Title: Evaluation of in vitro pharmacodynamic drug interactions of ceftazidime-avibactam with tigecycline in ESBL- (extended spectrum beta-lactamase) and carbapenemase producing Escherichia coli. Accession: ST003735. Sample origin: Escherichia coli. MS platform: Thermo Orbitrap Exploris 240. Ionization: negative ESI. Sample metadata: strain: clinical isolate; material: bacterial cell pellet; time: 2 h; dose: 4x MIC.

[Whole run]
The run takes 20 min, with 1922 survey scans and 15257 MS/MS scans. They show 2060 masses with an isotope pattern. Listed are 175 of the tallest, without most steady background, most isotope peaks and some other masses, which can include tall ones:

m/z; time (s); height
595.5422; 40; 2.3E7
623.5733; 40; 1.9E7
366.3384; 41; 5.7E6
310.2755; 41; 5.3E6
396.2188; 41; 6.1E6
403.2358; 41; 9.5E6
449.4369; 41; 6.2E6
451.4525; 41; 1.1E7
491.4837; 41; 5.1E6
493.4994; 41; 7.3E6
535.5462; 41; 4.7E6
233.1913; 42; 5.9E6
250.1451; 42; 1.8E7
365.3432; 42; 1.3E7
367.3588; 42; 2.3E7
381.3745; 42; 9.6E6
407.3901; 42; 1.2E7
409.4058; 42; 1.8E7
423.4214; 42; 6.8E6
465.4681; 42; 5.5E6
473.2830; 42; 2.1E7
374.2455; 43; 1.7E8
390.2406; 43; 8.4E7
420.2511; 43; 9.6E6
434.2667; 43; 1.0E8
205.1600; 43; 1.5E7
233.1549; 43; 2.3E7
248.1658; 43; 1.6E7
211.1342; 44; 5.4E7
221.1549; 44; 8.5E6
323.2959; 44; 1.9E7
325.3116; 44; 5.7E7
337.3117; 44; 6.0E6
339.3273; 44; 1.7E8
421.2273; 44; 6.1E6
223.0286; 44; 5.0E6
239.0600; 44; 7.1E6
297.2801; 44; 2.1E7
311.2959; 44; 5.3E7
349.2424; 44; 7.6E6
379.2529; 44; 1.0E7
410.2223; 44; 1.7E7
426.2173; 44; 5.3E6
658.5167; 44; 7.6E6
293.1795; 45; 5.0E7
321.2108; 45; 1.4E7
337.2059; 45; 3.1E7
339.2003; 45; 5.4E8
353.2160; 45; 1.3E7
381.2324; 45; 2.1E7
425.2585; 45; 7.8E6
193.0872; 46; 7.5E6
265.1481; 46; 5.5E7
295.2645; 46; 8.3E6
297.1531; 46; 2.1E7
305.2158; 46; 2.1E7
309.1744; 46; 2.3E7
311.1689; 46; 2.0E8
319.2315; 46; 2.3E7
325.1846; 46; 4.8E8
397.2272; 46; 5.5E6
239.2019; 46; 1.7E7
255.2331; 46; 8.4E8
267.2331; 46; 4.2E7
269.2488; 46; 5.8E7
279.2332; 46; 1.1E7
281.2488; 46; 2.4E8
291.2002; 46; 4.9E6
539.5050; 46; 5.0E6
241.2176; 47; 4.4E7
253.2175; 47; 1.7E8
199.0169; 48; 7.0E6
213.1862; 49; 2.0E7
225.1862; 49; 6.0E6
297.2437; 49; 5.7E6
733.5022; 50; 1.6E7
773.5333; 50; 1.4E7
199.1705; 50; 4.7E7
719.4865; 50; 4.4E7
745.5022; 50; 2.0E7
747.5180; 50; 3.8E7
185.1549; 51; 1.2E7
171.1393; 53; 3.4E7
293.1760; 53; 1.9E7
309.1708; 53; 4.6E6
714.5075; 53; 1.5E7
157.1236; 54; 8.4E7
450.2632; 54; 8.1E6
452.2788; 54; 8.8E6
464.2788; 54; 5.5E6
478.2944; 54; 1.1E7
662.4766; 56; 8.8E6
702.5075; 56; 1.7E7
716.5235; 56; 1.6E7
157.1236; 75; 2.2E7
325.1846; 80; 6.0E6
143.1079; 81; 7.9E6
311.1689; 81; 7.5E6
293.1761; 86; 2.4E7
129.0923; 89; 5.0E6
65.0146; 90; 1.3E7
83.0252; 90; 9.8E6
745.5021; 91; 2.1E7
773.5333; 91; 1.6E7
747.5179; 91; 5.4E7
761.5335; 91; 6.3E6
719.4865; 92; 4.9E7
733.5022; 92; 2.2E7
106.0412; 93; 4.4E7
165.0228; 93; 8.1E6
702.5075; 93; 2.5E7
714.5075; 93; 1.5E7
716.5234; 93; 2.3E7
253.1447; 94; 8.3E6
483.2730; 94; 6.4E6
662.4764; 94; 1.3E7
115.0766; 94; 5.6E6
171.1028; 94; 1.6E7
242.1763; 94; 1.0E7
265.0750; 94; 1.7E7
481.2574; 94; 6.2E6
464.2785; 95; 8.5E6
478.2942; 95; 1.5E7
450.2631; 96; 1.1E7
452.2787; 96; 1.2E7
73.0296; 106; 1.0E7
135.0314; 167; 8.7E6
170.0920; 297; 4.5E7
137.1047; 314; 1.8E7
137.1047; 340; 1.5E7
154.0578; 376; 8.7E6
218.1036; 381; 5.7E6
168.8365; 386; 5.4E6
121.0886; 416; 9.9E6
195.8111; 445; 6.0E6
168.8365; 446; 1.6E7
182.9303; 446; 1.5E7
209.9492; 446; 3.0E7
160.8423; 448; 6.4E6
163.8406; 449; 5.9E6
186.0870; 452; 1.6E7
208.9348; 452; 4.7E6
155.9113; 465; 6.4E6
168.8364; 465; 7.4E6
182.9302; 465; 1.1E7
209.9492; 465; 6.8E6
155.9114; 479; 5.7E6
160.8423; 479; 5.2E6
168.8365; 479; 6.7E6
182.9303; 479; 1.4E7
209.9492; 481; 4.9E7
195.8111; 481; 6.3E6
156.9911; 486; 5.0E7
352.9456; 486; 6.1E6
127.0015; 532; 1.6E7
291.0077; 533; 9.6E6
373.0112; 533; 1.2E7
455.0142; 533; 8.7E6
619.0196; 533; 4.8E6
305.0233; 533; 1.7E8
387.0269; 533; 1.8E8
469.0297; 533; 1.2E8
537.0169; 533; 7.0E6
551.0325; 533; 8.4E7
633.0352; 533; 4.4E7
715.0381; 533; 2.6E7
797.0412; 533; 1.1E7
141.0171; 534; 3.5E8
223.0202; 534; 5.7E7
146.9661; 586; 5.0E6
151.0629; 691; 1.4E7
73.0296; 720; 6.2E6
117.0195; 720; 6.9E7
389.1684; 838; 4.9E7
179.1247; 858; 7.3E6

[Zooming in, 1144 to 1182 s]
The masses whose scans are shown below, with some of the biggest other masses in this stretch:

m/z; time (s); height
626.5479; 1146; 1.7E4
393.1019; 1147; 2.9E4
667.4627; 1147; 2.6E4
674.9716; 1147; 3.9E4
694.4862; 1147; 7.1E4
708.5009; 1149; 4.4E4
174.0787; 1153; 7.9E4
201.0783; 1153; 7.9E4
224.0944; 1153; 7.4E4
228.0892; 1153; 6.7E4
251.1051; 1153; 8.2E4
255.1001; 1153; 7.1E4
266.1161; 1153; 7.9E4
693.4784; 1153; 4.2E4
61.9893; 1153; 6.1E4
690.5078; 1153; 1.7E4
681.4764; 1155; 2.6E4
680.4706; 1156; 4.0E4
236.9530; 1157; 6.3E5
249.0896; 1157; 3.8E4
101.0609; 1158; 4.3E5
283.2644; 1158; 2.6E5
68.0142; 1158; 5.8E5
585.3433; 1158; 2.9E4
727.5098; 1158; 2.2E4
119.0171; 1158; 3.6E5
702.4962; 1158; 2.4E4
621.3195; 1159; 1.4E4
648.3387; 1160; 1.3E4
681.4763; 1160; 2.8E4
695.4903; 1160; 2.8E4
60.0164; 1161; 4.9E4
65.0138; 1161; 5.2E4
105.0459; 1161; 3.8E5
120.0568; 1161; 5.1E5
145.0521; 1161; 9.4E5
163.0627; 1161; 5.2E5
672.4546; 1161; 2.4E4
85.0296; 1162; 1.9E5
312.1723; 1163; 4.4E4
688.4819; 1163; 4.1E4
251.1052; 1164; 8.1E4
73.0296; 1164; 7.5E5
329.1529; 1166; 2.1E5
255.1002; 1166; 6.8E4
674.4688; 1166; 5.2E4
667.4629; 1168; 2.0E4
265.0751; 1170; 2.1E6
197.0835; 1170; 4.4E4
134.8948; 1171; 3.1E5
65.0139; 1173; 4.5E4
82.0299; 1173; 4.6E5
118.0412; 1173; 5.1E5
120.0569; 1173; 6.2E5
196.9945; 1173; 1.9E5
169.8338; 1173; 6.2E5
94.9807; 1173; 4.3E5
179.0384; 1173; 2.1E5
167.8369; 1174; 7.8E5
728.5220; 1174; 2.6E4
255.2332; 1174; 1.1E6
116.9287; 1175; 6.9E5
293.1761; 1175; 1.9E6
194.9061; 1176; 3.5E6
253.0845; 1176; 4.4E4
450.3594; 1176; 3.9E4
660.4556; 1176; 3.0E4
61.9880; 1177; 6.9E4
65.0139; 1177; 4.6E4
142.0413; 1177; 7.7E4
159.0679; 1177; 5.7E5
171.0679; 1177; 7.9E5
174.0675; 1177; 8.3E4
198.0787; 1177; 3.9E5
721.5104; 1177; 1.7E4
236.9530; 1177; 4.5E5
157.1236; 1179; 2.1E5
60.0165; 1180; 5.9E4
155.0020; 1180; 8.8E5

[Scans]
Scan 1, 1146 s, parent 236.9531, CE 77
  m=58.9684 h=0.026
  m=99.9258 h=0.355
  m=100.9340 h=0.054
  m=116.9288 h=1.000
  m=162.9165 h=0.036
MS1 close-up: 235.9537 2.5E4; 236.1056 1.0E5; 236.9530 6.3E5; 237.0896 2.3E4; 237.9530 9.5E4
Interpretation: Likely inorganic or metal-containing ion. A better scan would help confirm this.

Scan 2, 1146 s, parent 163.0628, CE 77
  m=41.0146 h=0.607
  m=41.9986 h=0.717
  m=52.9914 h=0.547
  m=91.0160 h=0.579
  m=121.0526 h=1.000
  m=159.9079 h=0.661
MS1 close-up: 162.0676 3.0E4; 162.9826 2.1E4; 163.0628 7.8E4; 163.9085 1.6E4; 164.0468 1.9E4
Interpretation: Ion C7H7N4O-, likely [M-H]- of C7H8N4O; structure open.

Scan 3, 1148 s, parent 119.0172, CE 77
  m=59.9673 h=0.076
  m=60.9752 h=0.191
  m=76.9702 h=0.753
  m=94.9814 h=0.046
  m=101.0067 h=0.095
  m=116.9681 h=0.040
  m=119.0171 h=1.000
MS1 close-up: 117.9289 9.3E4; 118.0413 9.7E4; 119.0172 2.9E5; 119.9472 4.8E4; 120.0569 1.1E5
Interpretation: Assigned product ions: 76.9702 CHO2S-, 60.9752 CHOS-. Best ion formula, uncertain: C4H7O2S-. Class: Sulfonyls.

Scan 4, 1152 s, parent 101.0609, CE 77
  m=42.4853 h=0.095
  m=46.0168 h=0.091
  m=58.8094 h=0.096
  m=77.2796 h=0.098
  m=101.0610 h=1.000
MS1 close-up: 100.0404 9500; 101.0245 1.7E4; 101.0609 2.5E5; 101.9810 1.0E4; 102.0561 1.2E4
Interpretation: Composition C5H9O2-; not identified further. A better scan would help confirm this.

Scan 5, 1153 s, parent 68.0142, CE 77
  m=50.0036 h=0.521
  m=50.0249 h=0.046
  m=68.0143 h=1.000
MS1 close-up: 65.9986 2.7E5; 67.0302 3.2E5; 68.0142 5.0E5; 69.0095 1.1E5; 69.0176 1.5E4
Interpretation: Ion C3H2NO-, likely [M-H]- of C3H3NO; structure open.

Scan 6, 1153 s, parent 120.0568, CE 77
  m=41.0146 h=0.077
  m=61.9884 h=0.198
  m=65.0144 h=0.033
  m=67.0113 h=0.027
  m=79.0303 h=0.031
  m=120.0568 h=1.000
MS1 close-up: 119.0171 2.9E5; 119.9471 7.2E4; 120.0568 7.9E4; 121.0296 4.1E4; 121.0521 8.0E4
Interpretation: Composition C6H6N3-; not identified further. The spectrum may be mixed.

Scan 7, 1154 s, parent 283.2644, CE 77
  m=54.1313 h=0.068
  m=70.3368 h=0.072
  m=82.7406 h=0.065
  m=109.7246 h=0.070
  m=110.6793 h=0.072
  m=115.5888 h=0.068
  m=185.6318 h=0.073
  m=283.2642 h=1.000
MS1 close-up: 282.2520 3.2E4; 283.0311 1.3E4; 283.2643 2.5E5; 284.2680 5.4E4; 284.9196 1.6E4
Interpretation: Best ion formula, uncertain: C18H35O2-. A better scan would help confirm this.

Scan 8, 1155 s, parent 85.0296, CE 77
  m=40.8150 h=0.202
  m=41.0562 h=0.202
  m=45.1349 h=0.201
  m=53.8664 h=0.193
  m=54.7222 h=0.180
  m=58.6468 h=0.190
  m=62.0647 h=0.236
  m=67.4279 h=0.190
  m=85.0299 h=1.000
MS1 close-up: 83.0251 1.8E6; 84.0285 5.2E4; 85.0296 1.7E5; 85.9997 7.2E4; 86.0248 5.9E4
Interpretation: Best ion formula, uncertain: C4H5O2-. A better scan would help confirm this. Some main peaks are unassigned, so the spectrum may be mixed.

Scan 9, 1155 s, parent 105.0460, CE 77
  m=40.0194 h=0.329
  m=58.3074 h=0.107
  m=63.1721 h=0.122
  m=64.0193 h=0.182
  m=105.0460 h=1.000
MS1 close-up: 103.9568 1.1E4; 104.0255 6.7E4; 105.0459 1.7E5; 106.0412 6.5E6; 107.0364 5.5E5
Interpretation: Fragments: 64.0193 C4H2N-, 40.0194 C2H2N-. Composition C6H5N2-; not identified further.

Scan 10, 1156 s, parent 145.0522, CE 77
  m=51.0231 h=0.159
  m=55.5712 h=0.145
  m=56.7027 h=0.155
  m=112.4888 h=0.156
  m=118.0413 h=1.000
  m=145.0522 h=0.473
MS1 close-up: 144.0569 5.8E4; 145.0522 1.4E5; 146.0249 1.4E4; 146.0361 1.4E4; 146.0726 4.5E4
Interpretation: Ion C7H5N4-, likely [M-H]- of C7H6N4; structure open. A better scan would help confirm this.

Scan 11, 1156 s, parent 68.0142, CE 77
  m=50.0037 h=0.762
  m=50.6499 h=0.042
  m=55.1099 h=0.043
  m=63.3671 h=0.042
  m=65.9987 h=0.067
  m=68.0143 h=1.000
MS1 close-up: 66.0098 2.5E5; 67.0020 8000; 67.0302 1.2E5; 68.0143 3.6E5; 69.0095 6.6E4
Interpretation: Ion C3H2NO-, likely [M-H]- of C3H3NO; structure open. A better scan would help confirm this.

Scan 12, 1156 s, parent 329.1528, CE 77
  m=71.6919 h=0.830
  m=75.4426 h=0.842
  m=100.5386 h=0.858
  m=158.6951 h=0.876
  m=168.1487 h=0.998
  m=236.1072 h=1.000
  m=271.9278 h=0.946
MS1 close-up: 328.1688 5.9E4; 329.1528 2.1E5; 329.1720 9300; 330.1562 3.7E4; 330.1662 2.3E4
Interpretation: Best ion formula, uncertain: C17H26ClO4-. Some main peaks are unassigned, so the spectrum may be mixed.

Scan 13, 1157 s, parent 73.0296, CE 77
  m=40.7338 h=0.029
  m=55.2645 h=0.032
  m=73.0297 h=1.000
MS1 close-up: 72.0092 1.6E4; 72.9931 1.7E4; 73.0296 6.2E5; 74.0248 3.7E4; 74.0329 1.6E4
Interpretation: Best ion formula, uncertain: C3H5O2-. A better scan would help confirm this.

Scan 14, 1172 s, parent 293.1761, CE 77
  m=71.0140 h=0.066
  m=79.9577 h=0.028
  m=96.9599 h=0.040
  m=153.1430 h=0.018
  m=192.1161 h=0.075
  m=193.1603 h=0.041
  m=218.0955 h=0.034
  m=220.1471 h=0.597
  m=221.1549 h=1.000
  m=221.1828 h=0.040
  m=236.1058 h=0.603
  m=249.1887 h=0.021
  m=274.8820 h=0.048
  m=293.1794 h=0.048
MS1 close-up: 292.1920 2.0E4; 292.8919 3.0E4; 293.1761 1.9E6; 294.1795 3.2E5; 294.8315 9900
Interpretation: Likely CC(C)(C)C1=CC(O)(CCC(=O)O)C=C(C(C)(C)C)C1=O or a close isomer (C17H26O4, [M-H]-). Class: Prenol lipids.
Chance of each structure for C17H26O4 [M-H]-:
  CC(C)(C)C1=CC(O)(CCC(=O)O)C=C(C(C)(C)C)C1=O 0.43
  not listed 0.57

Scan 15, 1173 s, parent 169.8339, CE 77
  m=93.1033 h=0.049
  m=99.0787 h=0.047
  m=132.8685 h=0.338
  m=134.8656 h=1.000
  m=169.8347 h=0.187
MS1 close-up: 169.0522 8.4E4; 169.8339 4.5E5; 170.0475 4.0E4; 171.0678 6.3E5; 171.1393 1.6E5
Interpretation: Likely inorganic or metal-containing ion. A better scan would help confirm this.

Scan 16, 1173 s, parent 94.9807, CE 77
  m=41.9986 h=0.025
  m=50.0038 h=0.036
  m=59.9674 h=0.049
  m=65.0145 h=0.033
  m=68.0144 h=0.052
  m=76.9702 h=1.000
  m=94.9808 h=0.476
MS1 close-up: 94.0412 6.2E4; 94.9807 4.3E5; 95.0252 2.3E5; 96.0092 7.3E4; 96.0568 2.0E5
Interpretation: Composition CH3O3S-; not identified further. A better scan would help confirm this.
Chance of each structure for CH4O3S [M-H]-:
  Methanesulfonic acid, CS(=O)(=O)O 0.23
  C=S(=O)(O)O 0.03
  not listed 0.74

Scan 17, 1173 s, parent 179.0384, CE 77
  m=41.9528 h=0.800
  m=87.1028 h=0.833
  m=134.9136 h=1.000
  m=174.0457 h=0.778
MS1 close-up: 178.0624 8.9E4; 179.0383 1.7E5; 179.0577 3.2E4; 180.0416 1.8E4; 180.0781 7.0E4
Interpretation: Composition C6H11O4S-; not identified further. A better scan would help confirm this. Some main peaks are unassigned, so the spectrum may be mixed.

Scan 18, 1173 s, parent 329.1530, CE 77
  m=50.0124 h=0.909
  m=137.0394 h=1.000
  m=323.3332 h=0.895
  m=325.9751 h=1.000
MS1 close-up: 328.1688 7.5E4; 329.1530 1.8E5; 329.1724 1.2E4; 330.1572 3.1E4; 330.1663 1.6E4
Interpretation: Best ion formula, uncertain: C17H26ClO4-. A better scan would help confirm this. Some main peaks are unassigned, so the spectrum may be mixed.

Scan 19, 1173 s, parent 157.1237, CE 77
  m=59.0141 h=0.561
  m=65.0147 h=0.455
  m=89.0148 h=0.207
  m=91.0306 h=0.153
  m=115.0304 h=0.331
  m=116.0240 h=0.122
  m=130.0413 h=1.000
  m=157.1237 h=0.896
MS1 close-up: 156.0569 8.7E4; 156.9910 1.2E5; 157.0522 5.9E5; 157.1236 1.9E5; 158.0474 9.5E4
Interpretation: Ion C9H17O2-, likely [M-H]- of C9H18O2; structure open. Some main peaks are unassigned, so the spectrum may be mixed. The spectrum may be mixed.

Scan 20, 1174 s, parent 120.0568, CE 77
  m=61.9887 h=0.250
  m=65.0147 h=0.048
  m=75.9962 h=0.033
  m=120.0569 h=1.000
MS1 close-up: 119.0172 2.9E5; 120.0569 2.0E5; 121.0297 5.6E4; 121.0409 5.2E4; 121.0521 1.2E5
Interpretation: Composition C6H6N3-; not identified further. A better scan would help confirm this.

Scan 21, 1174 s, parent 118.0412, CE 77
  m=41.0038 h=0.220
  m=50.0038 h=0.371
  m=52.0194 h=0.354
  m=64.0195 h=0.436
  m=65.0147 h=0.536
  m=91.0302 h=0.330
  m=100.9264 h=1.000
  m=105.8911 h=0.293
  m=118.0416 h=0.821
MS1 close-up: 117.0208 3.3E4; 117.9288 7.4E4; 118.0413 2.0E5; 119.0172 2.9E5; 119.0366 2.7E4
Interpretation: Assigned product ions: 91.0302 C5H3N2-, 65.0147 C3HN2-, 64.0195 C4H2N-, 52.0194 C3H2N-, 50.0038 C3N-. Ion C6H4N3-, likely [M-H]- of C6H5N3; structure open.
Chance of each structure for C6H5N3 [M-H]-:
  1H-imidazo[4,5-b]pyridine, c1cnc2nc[nH]c2c1 0.14
  not listed 0.86

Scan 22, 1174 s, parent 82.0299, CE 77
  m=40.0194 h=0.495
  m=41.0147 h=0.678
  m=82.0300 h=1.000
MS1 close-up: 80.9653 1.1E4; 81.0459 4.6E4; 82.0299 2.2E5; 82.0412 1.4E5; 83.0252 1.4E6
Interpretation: Best ion formula, uncertain: C4H4NO-.

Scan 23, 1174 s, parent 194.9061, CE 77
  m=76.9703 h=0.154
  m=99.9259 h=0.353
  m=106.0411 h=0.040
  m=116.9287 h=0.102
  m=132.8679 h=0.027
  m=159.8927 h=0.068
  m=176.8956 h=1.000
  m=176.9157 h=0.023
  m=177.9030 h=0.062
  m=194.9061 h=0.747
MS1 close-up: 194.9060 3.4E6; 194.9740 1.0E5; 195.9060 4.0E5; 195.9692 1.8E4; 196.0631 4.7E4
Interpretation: Likely inorganic or metal-containing ion.

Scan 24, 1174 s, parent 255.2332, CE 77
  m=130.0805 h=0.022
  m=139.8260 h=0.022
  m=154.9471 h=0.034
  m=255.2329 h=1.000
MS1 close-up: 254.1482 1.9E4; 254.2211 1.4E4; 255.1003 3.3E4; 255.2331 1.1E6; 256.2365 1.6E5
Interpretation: Composition C16H31O2-; not identified further.

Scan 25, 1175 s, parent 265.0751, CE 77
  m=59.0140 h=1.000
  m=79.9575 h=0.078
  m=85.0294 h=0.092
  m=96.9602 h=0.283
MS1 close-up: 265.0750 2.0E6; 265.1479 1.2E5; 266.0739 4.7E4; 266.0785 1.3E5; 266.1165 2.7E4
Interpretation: Composition C10H17O6S-; not identified further. A better scan would help confirm this.

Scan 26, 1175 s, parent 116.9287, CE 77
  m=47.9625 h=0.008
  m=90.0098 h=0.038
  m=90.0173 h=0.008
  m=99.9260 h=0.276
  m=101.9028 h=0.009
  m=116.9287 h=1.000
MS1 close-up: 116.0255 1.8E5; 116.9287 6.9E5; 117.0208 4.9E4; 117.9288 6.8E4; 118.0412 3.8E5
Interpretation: Likely inorganic or metal-containing ion.

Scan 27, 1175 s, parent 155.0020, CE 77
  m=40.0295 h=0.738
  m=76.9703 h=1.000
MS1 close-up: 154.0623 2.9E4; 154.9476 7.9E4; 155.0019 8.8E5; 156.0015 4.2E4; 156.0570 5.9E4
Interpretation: Best ion formula, uncertain: C3H7O5S-. A better scan would help confirm this.
Chance of each structure for C3H8O5S [M-H]-:
  methyl 2,2-dihydroxyethanesulfonate, COS(=O)(=O)CC(O)O 0.07
  2-hydroxypropan-2-yl hydrogen sulfate, CC(C)(O)OS(=O)(=O)O 0.03
  LLQ, O=S(=O)(O)CC(O)CO 0.03
  not listed 0.87

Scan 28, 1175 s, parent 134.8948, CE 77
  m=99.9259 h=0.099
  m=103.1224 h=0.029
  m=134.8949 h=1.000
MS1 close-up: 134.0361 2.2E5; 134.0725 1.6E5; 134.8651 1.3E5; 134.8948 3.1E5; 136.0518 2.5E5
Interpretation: Likely inorganic or metal-containing ion. A better scan would help confirm this. The spectrum may be mixed.

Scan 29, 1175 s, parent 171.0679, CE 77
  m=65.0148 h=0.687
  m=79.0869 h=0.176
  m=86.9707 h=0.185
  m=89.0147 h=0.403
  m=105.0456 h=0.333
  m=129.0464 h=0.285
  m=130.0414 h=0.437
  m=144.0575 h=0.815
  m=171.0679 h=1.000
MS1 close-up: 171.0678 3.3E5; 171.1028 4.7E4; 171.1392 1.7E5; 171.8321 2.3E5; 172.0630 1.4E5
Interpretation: Composition C9H7N4-; not identified further. A better scan would help confirm this.

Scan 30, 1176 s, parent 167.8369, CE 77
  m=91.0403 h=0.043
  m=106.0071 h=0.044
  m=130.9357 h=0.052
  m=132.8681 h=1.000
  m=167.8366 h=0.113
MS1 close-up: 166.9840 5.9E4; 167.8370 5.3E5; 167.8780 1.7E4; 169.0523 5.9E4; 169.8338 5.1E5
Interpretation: Likely inorganic or metal-containing ion.

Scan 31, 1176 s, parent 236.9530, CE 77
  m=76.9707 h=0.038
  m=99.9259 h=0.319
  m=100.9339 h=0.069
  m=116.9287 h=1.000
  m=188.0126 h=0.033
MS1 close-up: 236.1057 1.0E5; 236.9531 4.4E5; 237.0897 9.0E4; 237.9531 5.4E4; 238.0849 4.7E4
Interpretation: Likely inorganic or metal-containing ion. A better scan would help confirm this.

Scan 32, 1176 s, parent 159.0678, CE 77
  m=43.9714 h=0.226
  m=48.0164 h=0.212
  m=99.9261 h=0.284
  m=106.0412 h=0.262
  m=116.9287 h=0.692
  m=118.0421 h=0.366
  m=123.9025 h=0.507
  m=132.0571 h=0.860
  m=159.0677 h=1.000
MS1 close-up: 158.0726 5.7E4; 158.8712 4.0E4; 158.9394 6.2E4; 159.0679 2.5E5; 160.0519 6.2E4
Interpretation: Best ion formula, uncertain: C8H7N4-. A better scan would help confirm this.

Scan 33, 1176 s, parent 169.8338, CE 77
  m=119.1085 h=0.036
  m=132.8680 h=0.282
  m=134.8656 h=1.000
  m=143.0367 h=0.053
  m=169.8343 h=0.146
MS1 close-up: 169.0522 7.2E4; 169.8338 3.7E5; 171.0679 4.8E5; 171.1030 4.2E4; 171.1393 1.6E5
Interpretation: Likely inorganic or metal-containing ion. A better scan would help confirm this.

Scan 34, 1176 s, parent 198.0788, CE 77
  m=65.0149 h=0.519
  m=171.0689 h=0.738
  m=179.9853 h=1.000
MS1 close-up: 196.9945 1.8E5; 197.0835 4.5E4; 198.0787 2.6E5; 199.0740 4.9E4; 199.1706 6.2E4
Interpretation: Composition C10H8N5-; not identified further. A better scan would help confirm this.

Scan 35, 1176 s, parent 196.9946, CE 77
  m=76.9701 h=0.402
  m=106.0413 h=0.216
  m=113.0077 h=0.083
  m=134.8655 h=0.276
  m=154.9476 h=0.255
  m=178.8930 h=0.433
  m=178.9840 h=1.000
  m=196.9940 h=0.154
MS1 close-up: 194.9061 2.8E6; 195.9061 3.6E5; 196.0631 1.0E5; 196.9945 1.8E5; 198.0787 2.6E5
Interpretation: Likely inorganic or metal-containing ion. The spectrum may be mixed.

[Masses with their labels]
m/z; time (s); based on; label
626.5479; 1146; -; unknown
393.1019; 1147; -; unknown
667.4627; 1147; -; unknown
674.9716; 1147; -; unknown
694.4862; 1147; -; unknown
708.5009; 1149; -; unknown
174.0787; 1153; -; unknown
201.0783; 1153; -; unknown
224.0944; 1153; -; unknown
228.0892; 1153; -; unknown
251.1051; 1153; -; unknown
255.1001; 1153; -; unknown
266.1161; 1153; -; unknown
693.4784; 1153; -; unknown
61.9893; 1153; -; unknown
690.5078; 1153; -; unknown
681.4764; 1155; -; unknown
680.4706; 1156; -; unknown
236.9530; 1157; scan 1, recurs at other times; probably an inorganic or metal-containing ion (perhaps background, or a peak's tail)
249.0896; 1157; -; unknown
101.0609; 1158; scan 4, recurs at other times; probably C5H9O2- (perhaps background, or a peak's tail)
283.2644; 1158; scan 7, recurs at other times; tentatively C18H35O2- (perhaps background, or a peak's tail)
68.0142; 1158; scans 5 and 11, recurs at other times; probably C3H3NO [M-H]- (perhaps background, or a peak's tail)
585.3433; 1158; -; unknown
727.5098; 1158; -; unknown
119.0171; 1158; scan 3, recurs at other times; tentatively C4H7O2S- (perhaps background, or a peak's tail)
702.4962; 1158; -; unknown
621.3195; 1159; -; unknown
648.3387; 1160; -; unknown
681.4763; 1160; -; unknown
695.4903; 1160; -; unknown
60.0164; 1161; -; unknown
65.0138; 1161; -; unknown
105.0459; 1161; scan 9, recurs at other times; C6H5N2- (perhaps background, or a peak's tail)
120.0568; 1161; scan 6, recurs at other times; probably C6H6N3- (the spectrum may be mixed) (perhaps background, or a peak's tail)
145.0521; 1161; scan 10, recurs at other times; probably C7H6N4 [M-H]- (perhaps background, or a peak's tail)
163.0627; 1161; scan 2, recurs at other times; probably C7H8N4O [M-H]- (perhaps background, or a peak's tail)
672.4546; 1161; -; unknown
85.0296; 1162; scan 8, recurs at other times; tentatively C4H5O2- (the spectrum may be mixed) (perhaps background, or a peak's tail)
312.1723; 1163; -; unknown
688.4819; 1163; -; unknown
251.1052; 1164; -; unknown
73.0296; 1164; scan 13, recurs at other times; tentatively C3H5O2- (perhaps background, or a peak's tail)
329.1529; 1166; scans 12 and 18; tentatively C17H26ClO4- (the spectrum may be mixed)
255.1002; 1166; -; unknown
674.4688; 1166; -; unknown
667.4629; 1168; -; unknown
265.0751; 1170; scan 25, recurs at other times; probably C10H17O6S- (perhaps background, or a peak's tail)
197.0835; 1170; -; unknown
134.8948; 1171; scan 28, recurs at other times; probably an inorganic or metal-containing ion (perhaps background, or a peak's tail)
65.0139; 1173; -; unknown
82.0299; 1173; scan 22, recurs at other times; tentatively C4H4NO- (perhaps background, or a peak's tail)
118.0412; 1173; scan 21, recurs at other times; probably C6H5N3 [M-H]- (perhaps background, or a peak's tail)
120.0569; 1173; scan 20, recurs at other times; probably C6H6N3- (perhaps background, or a peak's tail)
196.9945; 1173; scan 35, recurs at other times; probably an inorganic or metal-containing ion (perhaps background, or a peak's tail)
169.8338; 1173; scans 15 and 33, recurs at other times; probably an inorganic or metal-containing ion (perhaps background, or a peak's tail)
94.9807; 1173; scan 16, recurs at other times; probably CH3O3S- (perhaps background, or a peak's tail)
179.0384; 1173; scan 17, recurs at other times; probably C6H11O4S- (the spectrum may be mixed) (perhaps background, or a peak's tail)
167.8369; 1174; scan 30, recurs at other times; probably an inorganic or metal-containing ion (perhaps background, or a peak's tail)
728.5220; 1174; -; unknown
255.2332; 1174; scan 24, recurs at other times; probably C16H31O2- (perhaps background, or a peak's tail)
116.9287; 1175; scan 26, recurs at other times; probably an inorganic or metal-containing ion (perhaps background, or a peak's tail)
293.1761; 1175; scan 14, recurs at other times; likely CC(C)(C)C1=CC(O)(CCC(=O)O)C=C(C(C)(C)C)C1=O or an isomer, C17H26O4 [M-H]-, usually a lab contaminant (perhaps background, or a peak's tail)
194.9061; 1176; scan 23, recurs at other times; probably an inorganic or metal-containing ion (perhaps background, or a peak's tail)
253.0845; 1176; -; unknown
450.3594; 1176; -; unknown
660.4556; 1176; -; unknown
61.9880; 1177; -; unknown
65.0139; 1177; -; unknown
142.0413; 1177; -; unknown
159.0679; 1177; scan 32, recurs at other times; tentatively C8H7N4- (perhaps background, or a peak's tail)
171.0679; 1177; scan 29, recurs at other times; probably C9H7N4- (perhaps background, or a peak's tail)
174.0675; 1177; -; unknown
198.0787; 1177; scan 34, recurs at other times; probably C10H8N5- (perhaps background, or a peak's tail)
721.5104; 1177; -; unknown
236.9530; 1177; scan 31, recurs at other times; probably an inorganic or metal-containing ion (perhaps background, or a peak's tail)
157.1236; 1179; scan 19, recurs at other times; probably C9H18O2 [M-H]- (the spectrum may be mixed) (perhaps background, or a peak's tail)
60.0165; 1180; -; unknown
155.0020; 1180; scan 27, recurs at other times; tentatively C3H7O5S- (perhaps background, or a peak's tail)